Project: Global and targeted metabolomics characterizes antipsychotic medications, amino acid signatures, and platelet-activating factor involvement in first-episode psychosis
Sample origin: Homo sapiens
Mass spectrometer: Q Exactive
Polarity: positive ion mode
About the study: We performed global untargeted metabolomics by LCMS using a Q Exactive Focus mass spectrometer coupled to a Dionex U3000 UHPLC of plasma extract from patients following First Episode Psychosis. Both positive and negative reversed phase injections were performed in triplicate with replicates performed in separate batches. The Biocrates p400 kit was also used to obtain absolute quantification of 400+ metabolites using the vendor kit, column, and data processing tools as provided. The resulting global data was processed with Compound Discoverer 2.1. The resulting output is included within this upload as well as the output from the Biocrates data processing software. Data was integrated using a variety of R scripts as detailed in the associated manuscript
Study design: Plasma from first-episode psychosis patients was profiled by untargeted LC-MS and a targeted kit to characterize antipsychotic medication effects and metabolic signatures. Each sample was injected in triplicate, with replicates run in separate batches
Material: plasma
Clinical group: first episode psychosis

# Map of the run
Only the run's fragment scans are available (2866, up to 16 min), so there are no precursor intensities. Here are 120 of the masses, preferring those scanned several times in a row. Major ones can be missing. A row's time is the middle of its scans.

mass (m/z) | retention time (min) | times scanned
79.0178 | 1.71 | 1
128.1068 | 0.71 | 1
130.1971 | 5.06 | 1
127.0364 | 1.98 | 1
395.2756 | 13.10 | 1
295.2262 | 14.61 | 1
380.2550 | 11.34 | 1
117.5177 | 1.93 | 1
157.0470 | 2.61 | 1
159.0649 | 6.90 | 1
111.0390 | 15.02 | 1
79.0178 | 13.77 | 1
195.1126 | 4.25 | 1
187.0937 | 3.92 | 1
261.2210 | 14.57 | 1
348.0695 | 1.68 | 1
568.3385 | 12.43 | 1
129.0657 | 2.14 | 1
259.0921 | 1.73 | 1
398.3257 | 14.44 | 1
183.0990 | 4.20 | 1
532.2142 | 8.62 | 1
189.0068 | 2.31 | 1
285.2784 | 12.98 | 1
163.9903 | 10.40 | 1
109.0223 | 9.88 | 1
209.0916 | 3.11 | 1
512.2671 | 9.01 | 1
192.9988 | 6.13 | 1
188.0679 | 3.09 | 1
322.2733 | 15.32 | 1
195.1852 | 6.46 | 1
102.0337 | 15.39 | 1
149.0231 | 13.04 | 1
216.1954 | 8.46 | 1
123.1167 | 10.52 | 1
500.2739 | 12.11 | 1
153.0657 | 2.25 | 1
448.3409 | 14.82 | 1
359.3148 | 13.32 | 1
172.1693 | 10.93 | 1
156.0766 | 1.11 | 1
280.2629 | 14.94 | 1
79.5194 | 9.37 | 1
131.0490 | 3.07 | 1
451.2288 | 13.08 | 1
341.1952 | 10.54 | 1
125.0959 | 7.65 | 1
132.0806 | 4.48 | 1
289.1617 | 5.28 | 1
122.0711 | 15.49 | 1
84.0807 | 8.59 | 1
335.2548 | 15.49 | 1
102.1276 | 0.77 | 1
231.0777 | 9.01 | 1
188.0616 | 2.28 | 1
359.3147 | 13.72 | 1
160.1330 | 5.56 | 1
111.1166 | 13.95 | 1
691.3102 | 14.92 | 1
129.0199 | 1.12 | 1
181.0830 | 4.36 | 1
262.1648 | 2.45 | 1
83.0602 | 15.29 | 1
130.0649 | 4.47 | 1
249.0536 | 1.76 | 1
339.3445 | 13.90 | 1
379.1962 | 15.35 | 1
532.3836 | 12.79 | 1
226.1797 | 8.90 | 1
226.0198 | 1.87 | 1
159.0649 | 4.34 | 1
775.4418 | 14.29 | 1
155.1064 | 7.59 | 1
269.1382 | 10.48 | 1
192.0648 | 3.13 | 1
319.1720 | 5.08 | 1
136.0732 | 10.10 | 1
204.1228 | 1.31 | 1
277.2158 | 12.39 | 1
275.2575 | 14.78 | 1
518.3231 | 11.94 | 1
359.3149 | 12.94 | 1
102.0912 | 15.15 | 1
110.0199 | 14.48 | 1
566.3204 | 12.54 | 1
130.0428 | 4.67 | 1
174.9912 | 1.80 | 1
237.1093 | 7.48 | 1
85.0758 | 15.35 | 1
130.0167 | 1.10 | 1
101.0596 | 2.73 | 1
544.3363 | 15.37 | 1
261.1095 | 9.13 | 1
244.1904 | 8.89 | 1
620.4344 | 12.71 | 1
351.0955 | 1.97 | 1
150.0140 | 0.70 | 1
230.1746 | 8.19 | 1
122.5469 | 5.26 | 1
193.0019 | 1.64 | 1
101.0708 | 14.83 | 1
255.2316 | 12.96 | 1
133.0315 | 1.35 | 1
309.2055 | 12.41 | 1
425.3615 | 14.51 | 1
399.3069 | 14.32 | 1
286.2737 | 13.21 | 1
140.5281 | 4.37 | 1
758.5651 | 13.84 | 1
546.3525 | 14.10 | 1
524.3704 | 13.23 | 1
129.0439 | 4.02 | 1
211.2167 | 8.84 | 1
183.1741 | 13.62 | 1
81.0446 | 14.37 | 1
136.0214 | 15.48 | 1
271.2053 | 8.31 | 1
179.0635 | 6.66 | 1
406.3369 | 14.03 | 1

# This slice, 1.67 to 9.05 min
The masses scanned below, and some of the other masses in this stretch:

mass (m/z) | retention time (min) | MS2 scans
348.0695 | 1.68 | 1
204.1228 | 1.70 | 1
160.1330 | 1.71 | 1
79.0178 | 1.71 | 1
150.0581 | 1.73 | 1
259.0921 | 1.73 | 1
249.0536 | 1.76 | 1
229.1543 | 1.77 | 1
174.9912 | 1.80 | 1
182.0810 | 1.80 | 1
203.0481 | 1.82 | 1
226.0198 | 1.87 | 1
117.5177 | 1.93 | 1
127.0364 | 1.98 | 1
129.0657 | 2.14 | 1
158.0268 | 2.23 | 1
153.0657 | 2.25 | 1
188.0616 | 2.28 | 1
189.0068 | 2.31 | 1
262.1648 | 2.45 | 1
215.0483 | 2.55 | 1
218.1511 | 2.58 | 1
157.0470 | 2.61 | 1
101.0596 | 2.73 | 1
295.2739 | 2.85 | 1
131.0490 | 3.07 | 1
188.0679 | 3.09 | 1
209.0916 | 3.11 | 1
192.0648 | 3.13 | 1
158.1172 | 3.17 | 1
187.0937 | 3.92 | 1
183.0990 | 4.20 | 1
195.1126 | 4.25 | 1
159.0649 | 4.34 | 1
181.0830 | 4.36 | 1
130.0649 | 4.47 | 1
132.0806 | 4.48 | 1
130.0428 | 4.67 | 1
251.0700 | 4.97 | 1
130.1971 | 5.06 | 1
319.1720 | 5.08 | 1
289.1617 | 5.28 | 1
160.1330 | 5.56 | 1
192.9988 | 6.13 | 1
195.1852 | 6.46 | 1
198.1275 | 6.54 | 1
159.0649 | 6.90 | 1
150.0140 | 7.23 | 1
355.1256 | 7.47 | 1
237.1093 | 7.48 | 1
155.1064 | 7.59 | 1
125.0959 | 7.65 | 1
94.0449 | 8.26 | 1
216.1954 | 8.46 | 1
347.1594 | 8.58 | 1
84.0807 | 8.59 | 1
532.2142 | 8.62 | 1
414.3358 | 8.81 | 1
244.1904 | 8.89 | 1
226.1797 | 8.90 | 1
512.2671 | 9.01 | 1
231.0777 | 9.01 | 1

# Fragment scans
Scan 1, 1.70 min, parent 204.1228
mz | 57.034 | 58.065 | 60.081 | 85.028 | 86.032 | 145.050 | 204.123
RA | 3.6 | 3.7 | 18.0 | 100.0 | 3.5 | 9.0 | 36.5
[M]+, C9H18NO4, CC(=O)OC(CC(=O)O)C[N+](C)(C)C, Acetylcarnitine [level 2] Lipid shorthand: CAR 2:0. Belongs to Fatty Acyls.
Annotated peaks:
  m/z 60.081 C3H10N+ protonated trimethylamine
  m/z 85.028 C4H5O2+ acylcarnitine marker
  m/z 145.050 C6H9O4+ (piece *CC(CC(=O)O)OC(C)=O)
  m/z 204.123 C9H18NO4+ precursor

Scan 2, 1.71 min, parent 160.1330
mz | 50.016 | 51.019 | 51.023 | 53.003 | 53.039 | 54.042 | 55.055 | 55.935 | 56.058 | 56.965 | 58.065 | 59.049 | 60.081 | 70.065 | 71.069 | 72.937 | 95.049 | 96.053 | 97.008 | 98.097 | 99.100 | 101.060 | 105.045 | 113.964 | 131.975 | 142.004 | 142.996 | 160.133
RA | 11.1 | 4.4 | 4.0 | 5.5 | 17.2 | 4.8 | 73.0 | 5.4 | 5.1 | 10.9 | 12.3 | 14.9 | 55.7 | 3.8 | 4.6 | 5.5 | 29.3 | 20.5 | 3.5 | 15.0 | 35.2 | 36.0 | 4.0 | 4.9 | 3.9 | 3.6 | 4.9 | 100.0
Ion formula C8H18NO2+; adduct and structure open.
Annotated peaks:
  m/z 50.016 C4H2+•
  m/z 51.023 C4H3+
  m/z 53.003 C3HO+
  m/z 53.039 C4H5+
  m/z 55.055 C4H7+ (loss of C4H11NO2)
  m/z 58.065 C3H8N+ (loss of C5H10O2)
  m/z 59.049 C3H7O+ (loss of C5H11NO)
  m/z 60.081 C3H10N+ (loss of C5H8O2)
  m/z 70.065 C4H8N+ (loss of C4H10O2)
  m/z 98.097 C6H12N+ (loss of C2H6O2)
  m/z 101.060 C5H9O2+ (loss of C3H9N)
  m/z 160.133 C8H18NO2+ precursor

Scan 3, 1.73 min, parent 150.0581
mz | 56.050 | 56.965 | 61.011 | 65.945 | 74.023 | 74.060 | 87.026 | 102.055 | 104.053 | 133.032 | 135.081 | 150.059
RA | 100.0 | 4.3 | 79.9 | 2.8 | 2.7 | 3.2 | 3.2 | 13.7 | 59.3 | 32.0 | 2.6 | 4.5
Neutral formula C5H11NO2S ([M+H]+); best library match Methionine, SMILES CSCCC(N)C(=O)O. Stereochemistry is not determined.
Annotated peaks:
  m/z 56.050 C3H6N+ (loss of C2H6O2S)
  m/z 61.011 C2H5S+ (loss of C3H7NO2)
  m/z 102.055 C4H8NO2+ (loss of CH4S)
  m/z 104.053 C4H10NS+ (loss of CH2O2)
  m/z 133.032 C5H9O2S+ (loss of NH3)
  m/z 150.059 C5H12NO2S+ precursor

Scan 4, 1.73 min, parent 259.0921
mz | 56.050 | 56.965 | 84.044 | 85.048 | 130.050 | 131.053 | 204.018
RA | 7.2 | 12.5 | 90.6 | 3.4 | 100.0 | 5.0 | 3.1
Ion formula C10H15N2O6+; adduct and structure open. Class: Carboxylic acids and derivatives.
Annotated peaks:
  m/z 56.050 C3H6N+
  m/z 84.044 C4H6NO+ (loss of C6H9NO5)
  m/z 130.050 C5H8NO3+ (loss of C5H7NO3)

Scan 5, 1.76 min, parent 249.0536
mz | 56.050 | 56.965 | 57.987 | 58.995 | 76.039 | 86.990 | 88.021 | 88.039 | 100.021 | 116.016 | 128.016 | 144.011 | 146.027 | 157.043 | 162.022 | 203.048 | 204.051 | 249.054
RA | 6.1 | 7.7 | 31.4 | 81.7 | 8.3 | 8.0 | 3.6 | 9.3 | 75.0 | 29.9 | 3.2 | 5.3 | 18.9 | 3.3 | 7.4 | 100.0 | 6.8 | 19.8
Ion C8H13N2O5S+, likely [M+H]+ of C8H12N2O5S; structure open. Class: Carboxylic acids and derivatives.
Annotated peaks:
  m/z 56.050 C3H6N+ (loss of C5H7NO5S)
  m/z 58.995 C2H3S+ (loss of C6H10N2O5)
  m/z 76.039 C2H6NO2+ (loss of C6H7NO3S)
  m/z 86.990 C3H3OS+ (loss of C5H10N2O4)
  m/z 88.039 C3H6NO2+ (loss of C5H7NO3S)
  m/z 100.021 C4H6NS+ (loss of C4H7NO5)
  m/z 116.016 C4H6NOS+ (loss of C4H7NO4)
  m/z 144.011 C5H6NO2S+ (loss of C3H7NO3)
  m/z 146.027 C5H8NO2S+ (loss of C3H5NO3)
  m/z 162.022 C5H8NO3S+ (loss of C3H5NO2)
  m/z 203.048 C7H11N2O3S+ (loss of CH2O2)
  m/z 249.054 C8H13N2O5S+ precursor
Ranked candidates for C8H12N2O5S [M+H]+:
  O=C(O)CNC(=O)C1CSCC(C(=O)O)N1 (in silico) 0.09
  CC1(C(=O)O)NC(C(=O)NCC(=O)O)CS1 (in silico) 0.08
  none of these 0.83

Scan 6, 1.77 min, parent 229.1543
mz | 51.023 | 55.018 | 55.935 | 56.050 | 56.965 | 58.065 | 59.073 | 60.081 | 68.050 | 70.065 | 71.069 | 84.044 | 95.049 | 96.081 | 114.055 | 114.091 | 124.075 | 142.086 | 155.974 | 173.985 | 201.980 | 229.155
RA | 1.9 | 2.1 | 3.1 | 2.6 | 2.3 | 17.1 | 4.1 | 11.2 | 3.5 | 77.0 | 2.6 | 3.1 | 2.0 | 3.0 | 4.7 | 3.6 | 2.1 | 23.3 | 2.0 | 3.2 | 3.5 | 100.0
Ion formula C11H21N2O3+; adduct and structure open.
Annotated peaks:
  m/z 58.065 C3H8N+ (loss of C8H13NO3)
  m/z 60.081 C3H10N+ (loss of C8H11NO3)
  m/z 68.050 C4H6N+ (loss of C7H15NO3)
  m/z 70.065 C4H8N+ (loss of C7H13NO3)
  m/z 114.055 C5H8NO2+ (loss of C6H13NO)
  m/z 114.091 C6H12NO+ (loss of C5H9NO2)
  m/z 142.086 C7H12NO2+ (loss of C4H9NO)
  m/z 229.155 C11H21N2O3+ precursor

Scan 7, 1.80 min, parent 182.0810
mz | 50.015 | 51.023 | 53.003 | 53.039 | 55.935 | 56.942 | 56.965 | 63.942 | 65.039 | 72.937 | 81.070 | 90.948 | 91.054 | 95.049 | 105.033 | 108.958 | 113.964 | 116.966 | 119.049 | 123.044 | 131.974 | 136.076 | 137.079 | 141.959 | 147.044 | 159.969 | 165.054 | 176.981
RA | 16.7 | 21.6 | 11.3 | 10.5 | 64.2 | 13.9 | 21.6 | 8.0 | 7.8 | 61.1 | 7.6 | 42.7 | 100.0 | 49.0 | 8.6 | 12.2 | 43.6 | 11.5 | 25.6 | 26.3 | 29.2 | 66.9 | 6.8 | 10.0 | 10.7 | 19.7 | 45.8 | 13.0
Ion formula C9H12NO3+; adduct and structure open.
Annotated peaks:
  m/z 50.015 C4H2+•
  m/z 51.023 C4H3+ (loss of C5H9NO3)
  m/z 53.003 C3HO+ (loss of C6H11NO2)
  m/z 53.039 C4H5+ (loss of C5H7NO3)
  m/z 65.039 C5H5+ (loss of C4H7NO3)
  m/z 81.070 C6H9+ (loss of C3H3NO3)
  m/z 91.054 C7H7+ (loss of C2H5NO3)
  m/z 95.049 C6H7O+ (loss of C3H5NO2)
  m/z 105.033 C7H5O+ (loss of C2H7NO2)
  m/z 119.049 C8H7O+ (loss of CH5NO2)
  m/z 123.044 C7H7O2+ (loss of C2H5NO)
  m/z 136.076 C8H10NO+ (loss of CH2O2)
  m/z 147.044 C9H7O2+ (loss of H2O + NH3)
  m/z 165.054 C9H9O3+ (loss of NH3)
Ranked candidates for C9H11NO3 [M+H]+:
  Tyrosine, NC(Cc1ccc(O)cc1)C(=O)O 0.23
  o-Tyrosine, NC(Cc1ccccc1O)C(=O)O 0.05
  3-Hydroxyphenylalanine, NC(Cc1cccc(O)c1)C(=O)O 0.05
  none of these 0.67

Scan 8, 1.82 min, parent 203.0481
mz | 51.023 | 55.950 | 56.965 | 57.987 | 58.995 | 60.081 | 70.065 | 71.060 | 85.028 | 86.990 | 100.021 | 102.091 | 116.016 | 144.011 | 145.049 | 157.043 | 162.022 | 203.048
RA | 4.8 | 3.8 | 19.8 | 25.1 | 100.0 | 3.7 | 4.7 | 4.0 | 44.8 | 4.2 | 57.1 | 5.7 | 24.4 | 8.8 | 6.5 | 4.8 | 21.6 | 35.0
Ion formula C7H11N2O3S+; adduct and structure open. Class: Carboxylic acids and derivatives.
Annotated peaks:
  m/z 51.023 C4H3+ (loss of C3H8N2O3S)
  m/z 58.995 C2H3S+ (loss of C5H8N2O3)
  m/z 70.065 C4H8N+ (loss of C3H3NO3S)
  m/z 85.028 C4H5O2+ (loss of C3H6N2OS)
  m/z 86.990 C3H3OS+ (loss of C4H8N2O2)
  m/z 100.021 C4H6NS+ (loss of C3H5NO3)
  m/z 116.016 C4H6NOS+ (loss of C3H5NO2)
  m/z 144.011 C5H6NO2S+ (loss of C2H5NO)
  m/z 157.043 C6H9N2OS+ (loss of CH2O2)
  m/z 162.022 C5H8NO3S+ (loss of C2H3N)
  m/z 203.048 C7H11N2O3S+ precursor

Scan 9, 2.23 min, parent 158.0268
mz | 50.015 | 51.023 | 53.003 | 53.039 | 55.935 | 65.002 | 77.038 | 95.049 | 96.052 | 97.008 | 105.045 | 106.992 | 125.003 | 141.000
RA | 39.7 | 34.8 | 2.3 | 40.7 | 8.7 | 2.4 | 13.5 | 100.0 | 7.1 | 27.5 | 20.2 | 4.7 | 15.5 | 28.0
Formula C6H7NO2S, ion [M+H]+. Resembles Benzenesulfonamide (NS(=O)(=O)c1ccccc1) but not peak for peak; possibly an isomer.
Annotated peaks:
  m/z 50.015 C4H2+•
  m/z 51.023 C4H3+ (loss of C2H5NO2S)
  m/z 53.039 C4H5+ (loss of C2H3NO2S)
  m/z 65.002 C4HO+ (loss of C2H7NOS)
  m/z 77.038 C6H5+ (loss of H3NO2S)
  m/z 95.049 C6H7O+ (loss of HNOS)

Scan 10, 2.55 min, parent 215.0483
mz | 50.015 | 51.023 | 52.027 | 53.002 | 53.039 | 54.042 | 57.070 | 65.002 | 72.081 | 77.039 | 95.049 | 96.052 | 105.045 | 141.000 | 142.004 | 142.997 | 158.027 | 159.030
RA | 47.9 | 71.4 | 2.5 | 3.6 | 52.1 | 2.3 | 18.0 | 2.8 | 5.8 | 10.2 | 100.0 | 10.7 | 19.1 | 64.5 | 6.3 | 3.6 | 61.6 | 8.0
Ion C8H11N2O3S+, likely [M+H]+ of C8H10N2O3S; structure open. Class: Benzene and substituted derivatives.
Annotated peaks:
  m/z 50.015 C4H2+•
  m/z 51.023 C4H3+ (loss of C4H8N2O3S)
  m/z 53.039 C4H5+ (loss of C4H6N2O3S)
  m/z 57.070 C4H9+ (loss of C4H2N2O3S)
  m/z 77.039 C6H5+ (loss of C2H6N2O3S)
  m/z 95.049 C6H7O+ (loss of C2H4N2O2S)
  m/z 105.045 C6H5N2+ (loss of C2H6O3S)
  m/z 141.000 C6H5O2S+ (loss of C2H6N2O)
  m/z 158.027 C6H8NO2S+ (loss of C2H3NO)
Ranked candidates for C8H10N2O3S [M+H]+:
  1-(benzenesulfonyl)-3-methylurea, CNC(=O)NS(=O)(=O)c1ccccc1 0.48
  none of these 0.52

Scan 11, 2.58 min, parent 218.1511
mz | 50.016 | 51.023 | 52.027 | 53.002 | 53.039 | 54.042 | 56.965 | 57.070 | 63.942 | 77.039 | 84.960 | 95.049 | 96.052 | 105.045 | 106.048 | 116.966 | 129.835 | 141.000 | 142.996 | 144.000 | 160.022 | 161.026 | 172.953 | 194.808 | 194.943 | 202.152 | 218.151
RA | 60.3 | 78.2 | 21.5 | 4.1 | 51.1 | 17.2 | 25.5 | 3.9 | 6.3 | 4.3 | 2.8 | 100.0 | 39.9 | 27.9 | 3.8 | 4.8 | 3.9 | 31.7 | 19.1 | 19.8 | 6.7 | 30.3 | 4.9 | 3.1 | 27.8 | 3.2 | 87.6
Ion formula C12H21NNaO+; adduct and structure open. Another ion of the same compound would help confirm this.
Annotated peaks:
  m/z 50.016 C4H2+•
  m/z 51.023 C4H3+ (loss of C8H18NNaO)
  m/z 53.002 C3HO+ (loss of C9H20NNa)
  m/z 53.039 C4H5+ (loss of C8H16NNaO)
  m/z 77.039 C6H5+
  m/z 95.049 C6H7O+ (loss of C6H14NNa)
  m/z 218.151 C12H21NNaO+ precursor

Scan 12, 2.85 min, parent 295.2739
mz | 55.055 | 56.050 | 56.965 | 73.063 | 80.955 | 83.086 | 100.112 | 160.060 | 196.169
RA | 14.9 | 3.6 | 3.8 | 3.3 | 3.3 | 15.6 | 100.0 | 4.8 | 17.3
Ion formula C18H35N2O+; adduct and structure open.
Annotated peaks:
  m/z 55.055 C4H7+
  m/z 83.086 C6H11+
  m/z 100.112 C6H14N+ (loss of C12H21NO)
  m/z 196.169 C12H22NO+ (loss of C6H13N)

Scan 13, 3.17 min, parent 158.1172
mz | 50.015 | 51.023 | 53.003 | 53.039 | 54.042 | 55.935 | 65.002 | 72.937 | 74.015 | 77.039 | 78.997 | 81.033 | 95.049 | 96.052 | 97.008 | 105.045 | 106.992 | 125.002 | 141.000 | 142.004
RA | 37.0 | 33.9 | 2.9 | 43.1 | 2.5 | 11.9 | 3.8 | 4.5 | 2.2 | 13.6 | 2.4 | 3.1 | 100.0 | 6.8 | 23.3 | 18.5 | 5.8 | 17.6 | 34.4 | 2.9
Ion formula C8H16NO2+; adduct and structure open.
Annotated peaks:
  m/z 50.015 C4H2+•
  m/z 51.023 C4H3+
  m/z 53.039 C4H5+ (loss of C4H11NO2)
  m/z 77.039 C6H5+
  m/z 95.049 C6H7O+

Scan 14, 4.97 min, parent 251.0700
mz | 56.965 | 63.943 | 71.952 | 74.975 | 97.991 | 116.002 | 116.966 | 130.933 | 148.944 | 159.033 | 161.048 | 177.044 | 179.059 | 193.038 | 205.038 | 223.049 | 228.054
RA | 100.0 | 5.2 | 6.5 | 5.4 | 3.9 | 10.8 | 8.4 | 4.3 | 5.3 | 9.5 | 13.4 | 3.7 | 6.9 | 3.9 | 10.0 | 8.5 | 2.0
Probably not a sample metabolite as such: calcium adduct ion, CaC10H15N2O3+.

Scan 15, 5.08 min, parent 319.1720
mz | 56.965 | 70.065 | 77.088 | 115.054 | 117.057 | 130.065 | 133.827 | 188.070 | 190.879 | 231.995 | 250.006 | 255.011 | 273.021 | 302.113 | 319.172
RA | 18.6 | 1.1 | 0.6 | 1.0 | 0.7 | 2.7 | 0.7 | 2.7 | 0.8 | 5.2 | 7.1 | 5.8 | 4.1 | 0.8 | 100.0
Small ions: 115.054 C9H7+, 70.065 C4H8N+. Formula: undetermined. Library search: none.

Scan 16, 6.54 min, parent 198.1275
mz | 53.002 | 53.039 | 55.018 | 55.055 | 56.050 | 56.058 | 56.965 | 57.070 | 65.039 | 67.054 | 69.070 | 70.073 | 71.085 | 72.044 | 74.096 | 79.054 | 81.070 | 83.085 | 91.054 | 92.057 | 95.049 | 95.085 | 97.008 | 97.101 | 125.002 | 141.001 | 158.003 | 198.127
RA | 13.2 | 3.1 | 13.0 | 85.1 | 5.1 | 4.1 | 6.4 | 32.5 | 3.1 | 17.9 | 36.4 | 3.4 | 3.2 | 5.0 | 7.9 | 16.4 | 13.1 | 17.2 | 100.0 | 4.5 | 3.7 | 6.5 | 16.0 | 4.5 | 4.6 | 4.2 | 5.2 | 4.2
Ion formula C14H16N+; adduct and structure open.
Annotated peaks:
  m/z 55.055 C4H7+ (loss of C10H9N)
  m/z 56.050 C3H6N+ (loss of C11H10)
  m/z 57.070 C4H9+ (loss of C10H7N)
  m/z 67.054 C5H7+ (loss of C9H9N)
  m/z 69.070 C5H9+ (loss of C9H7N)
  m/z 79.054 C6H7+ (loss of C8H9N)
  m/z 81.070 C6H9+ (loss of C8H7N)
  m/z 83.085 C6H11+ (loss of C8H5N)
  m/z 91.054 C7H7+ (loss of C7H9N)
  m/z 95.085 C7H11+ (loss of C7H5N)
  m/z 198.127 C14H16N+ precursor

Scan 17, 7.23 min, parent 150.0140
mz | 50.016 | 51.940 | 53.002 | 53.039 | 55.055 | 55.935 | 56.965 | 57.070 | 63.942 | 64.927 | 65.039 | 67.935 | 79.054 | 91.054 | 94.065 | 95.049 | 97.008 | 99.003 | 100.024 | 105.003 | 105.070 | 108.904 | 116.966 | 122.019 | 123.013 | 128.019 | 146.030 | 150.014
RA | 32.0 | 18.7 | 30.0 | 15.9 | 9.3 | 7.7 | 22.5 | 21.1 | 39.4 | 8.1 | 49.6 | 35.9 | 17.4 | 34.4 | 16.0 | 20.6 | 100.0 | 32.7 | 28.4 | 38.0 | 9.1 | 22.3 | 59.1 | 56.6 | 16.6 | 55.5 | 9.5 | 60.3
Losses from the precursor: CO to 122.019. Formula: undetermined. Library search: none.

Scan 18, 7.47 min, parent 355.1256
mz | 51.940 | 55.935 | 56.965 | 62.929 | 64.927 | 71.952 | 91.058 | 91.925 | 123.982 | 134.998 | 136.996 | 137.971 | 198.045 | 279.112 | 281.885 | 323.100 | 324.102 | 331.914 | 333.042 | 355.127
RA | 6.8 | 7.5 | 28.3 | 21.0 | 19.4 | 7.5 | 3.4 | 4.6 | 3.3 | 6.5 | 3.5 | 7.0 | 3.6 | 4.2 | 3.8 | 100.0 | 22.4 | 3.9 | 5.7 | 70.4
Best ion formula, uncertain: C17H20N2NaO5+. Another ion of the same compound would help confirm this.
Annotated peaks:
  m/z 279.112 C17H15N2O2+
  m/z 323.100 C16H16N2NaO4+ (loss of CH4O)
  m/z 355.127 C17H20N2NaO5+ precursor

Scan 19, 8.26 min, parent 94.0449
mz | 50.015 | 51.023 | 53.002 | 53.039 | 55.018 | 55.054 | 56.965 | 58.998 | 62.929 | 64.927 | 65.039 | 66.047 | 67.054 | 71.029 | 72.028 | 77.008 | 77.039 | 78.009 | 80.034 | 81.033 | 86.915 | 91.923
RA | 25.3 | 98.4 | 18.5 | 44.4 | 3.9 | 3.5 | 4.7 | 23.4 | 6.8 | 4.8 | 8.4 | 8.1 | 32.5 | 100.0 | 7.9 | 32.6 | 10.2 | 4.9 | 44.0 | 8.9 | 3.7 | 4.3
Formula: undetermined. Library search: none.

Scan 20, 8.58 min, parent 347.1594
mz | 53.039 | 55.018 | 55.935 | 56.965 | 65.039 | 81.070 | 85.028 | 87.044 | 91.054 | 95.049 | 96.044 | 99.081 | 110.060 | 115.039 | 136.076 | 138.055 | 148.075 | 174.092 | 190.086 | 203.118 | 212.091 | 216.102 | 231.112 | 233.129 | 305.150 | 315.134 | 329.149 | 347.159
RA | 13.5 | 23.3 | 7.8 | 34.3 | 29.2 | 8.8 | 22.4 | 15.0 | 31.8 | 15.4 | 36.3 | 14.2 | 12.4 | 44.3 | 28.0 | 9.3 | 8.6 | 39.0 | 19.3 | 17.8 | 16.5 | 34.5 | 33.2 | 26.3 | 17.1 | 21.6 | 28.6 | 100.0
Ion C18H23N2O5+, likely [M+H]+ of C18H22N2O5; structure open.
Annotated peaks:
  m/z 53.039 C4H5+
  m/z 55.018 C3H3O+
  m/z 65.039 C5H5+
  m/z 81.070 C6H9+
  m/z 85.028 C4H5O2+
  m/z 87.044 C4H7O2+
  m/z 91.054 C7H7+
  m/z 95.049 C6H7O+
  m/z 96.044 C5H6NO+
  m/z 99.081 C6H11O+
  m/z 110.060 C6H8NO+
  m/z 115.039 C5H7O3+
  m/z 136.076 C8H10NO+
  m/z 138.055 C7H8NO2+
  m/z 148.075 C9H10NO+ (loss of C9H13NO4)
  m/z 174.092 C11H12NO+ (loss of C7H11NO4)
  m/z 190.086 C11H12NO2+ (loss of C7H11NO3)
  m/z 203.118 C12H15N2O+ (loss of C6H8O4)
  m/z 212.091 C10H14NO4+ (loss of C8H9NO)
  m/z 216.102 C13H14NO2+ (loss of C5H9NO3)
  m/z 231.112 C13H15N2O2+ (loss of C5H8O3)
  m/z 233.129 C13H17N2O2+ (loss of C5H6O3)
  m/z 305.150 C16H21N2O4+ (loss of C2H2O)
  m/z 315.134 C17H19N2O4+ (loss of CH4O)
  m/z 329.149 C18H21N2O4+ (loss of H2O)
  m/z 347.159 C18H23N2O5+ precursor

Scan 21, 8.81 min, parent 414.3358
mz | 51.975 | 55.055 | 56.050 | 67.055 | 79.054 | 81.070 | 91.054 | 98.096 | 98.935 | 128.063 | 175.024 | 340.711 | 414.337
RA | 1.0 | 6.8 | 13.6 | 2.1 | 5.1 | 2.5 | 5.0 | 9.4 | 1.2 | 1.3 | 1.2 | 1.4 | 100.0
Ion C27H44NO2+, likely [M+H]+ of C27H43NO2; structure open.
Annotated peaks:
  m/z 55.055 C4H7+
  m/z 56.050 C3H6N+
  m/z 67.055 C5H7+
  m/z 79.054 C6H7+
  m/z 81.070 C6H9+
  m/z 91.054 C7H7+
  m/z 98.096 C6H12N+
  m/z 414.337 C27H44NO2+ precursor
Ranked candidates for C27H43NO2 [M+H]+:
  Ebeiedinone, CC1CCC2C(C)C3CCC4C(CC5C4CC(=O)C4CC(O)CCC45C)C3CN2C1 0.47
  Isorubijervine, CC1CCC2C(C)C3C(CC4C5CC=C6CC(O)CCC6(C)C5CCC43CO)N2C1 0.09
  Etioline, CC1CCC(C(C)C2C(O)CC3C4CC=C5CC(O)CCC5(C)C4CCC32C)=NC1 0.04
  none of these 0.40

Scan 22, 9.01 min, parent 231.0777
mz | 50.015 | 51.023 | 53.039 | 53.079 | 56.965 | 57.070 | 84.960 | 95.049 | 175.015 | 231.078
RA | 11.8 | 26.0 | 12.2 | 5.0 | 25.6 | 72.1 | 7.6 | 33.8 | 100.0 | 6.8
Ion C10H16O4P+, likely [M+H]+ of C10H15O4P; structure open. Class: Organic phosphoric acids and derivatives.
Annotated peaks:
  m/z 50.015 C4H2+•
  m/z 51.023 C4H3+ (loss of C6H13O4P)
  m/z 53.039 C4H5+ (loss of C6H11O4P)
  m/z 57.070 C4H9+ (loss of C6H7O4P)
  m/z 95.049 C6H7O+ (loss of C4H9O3P)
  m/z 175.015 C6H8O4P+ (loss of C4H8)
  m/z 231.078 C10H16O4P+ precursor
Ranked candidates for C10H15O4P [M+H]+:
  (4-tert-butylphenyl) dihydrogen phosphate, CC(C)(C)c1ccc(OP(=O)(O)O)cc1 0.07
  (2-tert-butylphenyl) dihydrogen phosphate, CC(C)(C)c1ccccc1OP(=O)(O)O 0.04
  none of these 0.89

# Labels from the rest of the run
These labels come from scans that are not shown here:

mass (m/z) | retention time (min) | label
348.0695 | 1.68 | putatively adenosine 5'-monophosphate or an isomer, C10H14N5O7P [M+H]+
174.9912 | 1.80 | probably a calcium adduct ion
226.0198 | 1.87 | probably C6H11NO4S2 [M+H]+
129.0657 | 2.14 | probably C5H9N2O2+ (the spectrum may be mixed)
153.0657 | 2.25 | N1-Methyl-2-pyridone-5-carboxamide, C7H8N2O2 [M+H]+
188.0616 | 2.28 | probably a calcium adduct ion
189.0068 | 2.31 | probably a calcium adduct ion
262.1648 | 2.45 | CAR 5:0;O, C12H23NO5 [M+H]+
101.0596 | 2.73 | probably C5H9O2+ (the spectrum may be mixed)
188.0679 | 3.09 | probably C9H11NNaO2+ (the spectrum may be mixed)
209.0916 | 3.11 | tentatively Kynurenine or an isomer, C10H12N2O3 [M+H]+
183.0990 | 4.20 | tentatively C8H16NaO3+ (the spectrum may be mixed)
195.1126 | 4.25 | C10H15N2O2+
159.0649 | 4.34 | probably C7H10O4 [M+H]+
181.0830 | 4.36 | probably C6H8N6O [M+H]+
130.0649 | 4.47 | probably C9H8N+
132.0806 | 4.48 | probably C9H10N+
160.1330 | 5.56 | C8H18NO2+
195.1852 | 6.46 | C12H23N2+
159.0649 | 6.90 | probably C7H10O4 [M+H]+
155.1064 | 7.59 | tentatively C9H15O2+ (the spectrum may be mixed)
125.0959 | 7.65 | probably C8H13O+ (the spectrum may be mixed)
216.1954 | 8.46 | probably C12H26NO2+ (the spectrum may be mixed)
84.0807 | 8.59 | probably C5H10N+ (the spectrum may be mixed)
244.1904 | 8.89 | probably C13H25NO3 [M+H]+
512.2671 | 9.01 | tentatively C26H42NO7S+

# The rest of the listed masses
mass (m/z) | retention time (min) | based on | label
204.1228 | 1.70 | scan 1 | putatively Acetylcarnitine, C9H18NO4 [M]+
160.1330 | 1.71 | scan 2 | C8H18NO2+
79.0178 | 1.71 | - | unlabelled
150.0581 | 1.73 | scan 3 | putatively Methionine, C5H11NO2S [M+H]+
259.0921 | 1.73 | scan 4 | C10H15N2O6+
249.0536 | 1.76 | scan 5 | probably C8H12N2O5S [M+H]+
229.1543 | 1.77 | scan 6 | C11H21N2O3+
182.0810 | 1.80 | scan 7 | C9H12NO3+
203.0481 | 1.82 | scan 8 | C7H11N2O3S+
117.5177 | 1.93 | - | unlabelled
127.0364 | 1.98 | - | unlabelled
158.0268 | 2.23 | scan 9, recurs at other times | tentatively Benzenesulfonamide or an isomer, C6H7NO2S [M+H]+ (perhaps background, or a peak's tail)
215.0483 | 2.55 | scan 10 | probably C8H10N2O3S [M+H]+
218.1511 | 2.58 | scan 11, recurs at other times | probably C12H21NNaO+ (perhaps background, or a peak's tail)
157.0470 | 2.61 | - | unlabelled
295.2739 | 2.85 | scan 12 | C18H35N2O+
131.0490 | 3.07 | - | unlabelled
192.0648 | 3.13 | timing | probably [M+H-NH3]+ of the molecule that gives 209.0916 (tentatively Kynurenine or an isomer)
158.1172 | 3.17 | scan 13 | C8H16NO2+
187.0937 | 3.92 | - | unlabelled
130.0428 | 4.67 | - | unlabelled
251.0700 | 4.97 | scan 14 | probably a calcium adduct ion
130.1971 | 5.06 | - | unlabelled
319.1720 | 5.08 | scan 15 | unlabelled
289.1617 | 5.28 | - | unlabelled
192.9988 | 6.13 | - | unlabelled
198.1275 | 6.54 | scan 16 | C14H16N+
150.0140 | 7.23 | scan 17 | unlabelled
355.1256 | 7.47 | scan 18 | tentatively C17H20N2NaO5+
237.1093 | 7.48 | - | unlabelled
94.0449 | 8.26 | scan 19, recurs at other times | unlabelled (perhaps background, or a peak's tail)
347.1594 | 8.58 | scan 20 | probably C18H22N2O5 [M+H]+
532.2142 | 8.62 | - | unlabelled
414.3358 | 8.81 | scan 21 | probably C27H43NO2 [M+H]+
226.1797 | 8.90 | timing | probably [M+H-H2O]+ of the molecule that gives 244.1904 (C13H25NO3)
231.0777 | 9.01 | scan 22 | probably C10H15O4P [M+H]+

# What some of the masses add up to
- At 3.11 min, 2 masses probably come from one molecule, tentatively Kynurenine or an isomer (C10H12N2O3): 209.0916 [M+H]+ and 192.0648 [M+H-NH3]+.
- At 8.89 min, 2 masses probably come from one molecule, C13H25NO3: 244.1904 [M+H]+ and 226.1797 [M+H-H2O]+.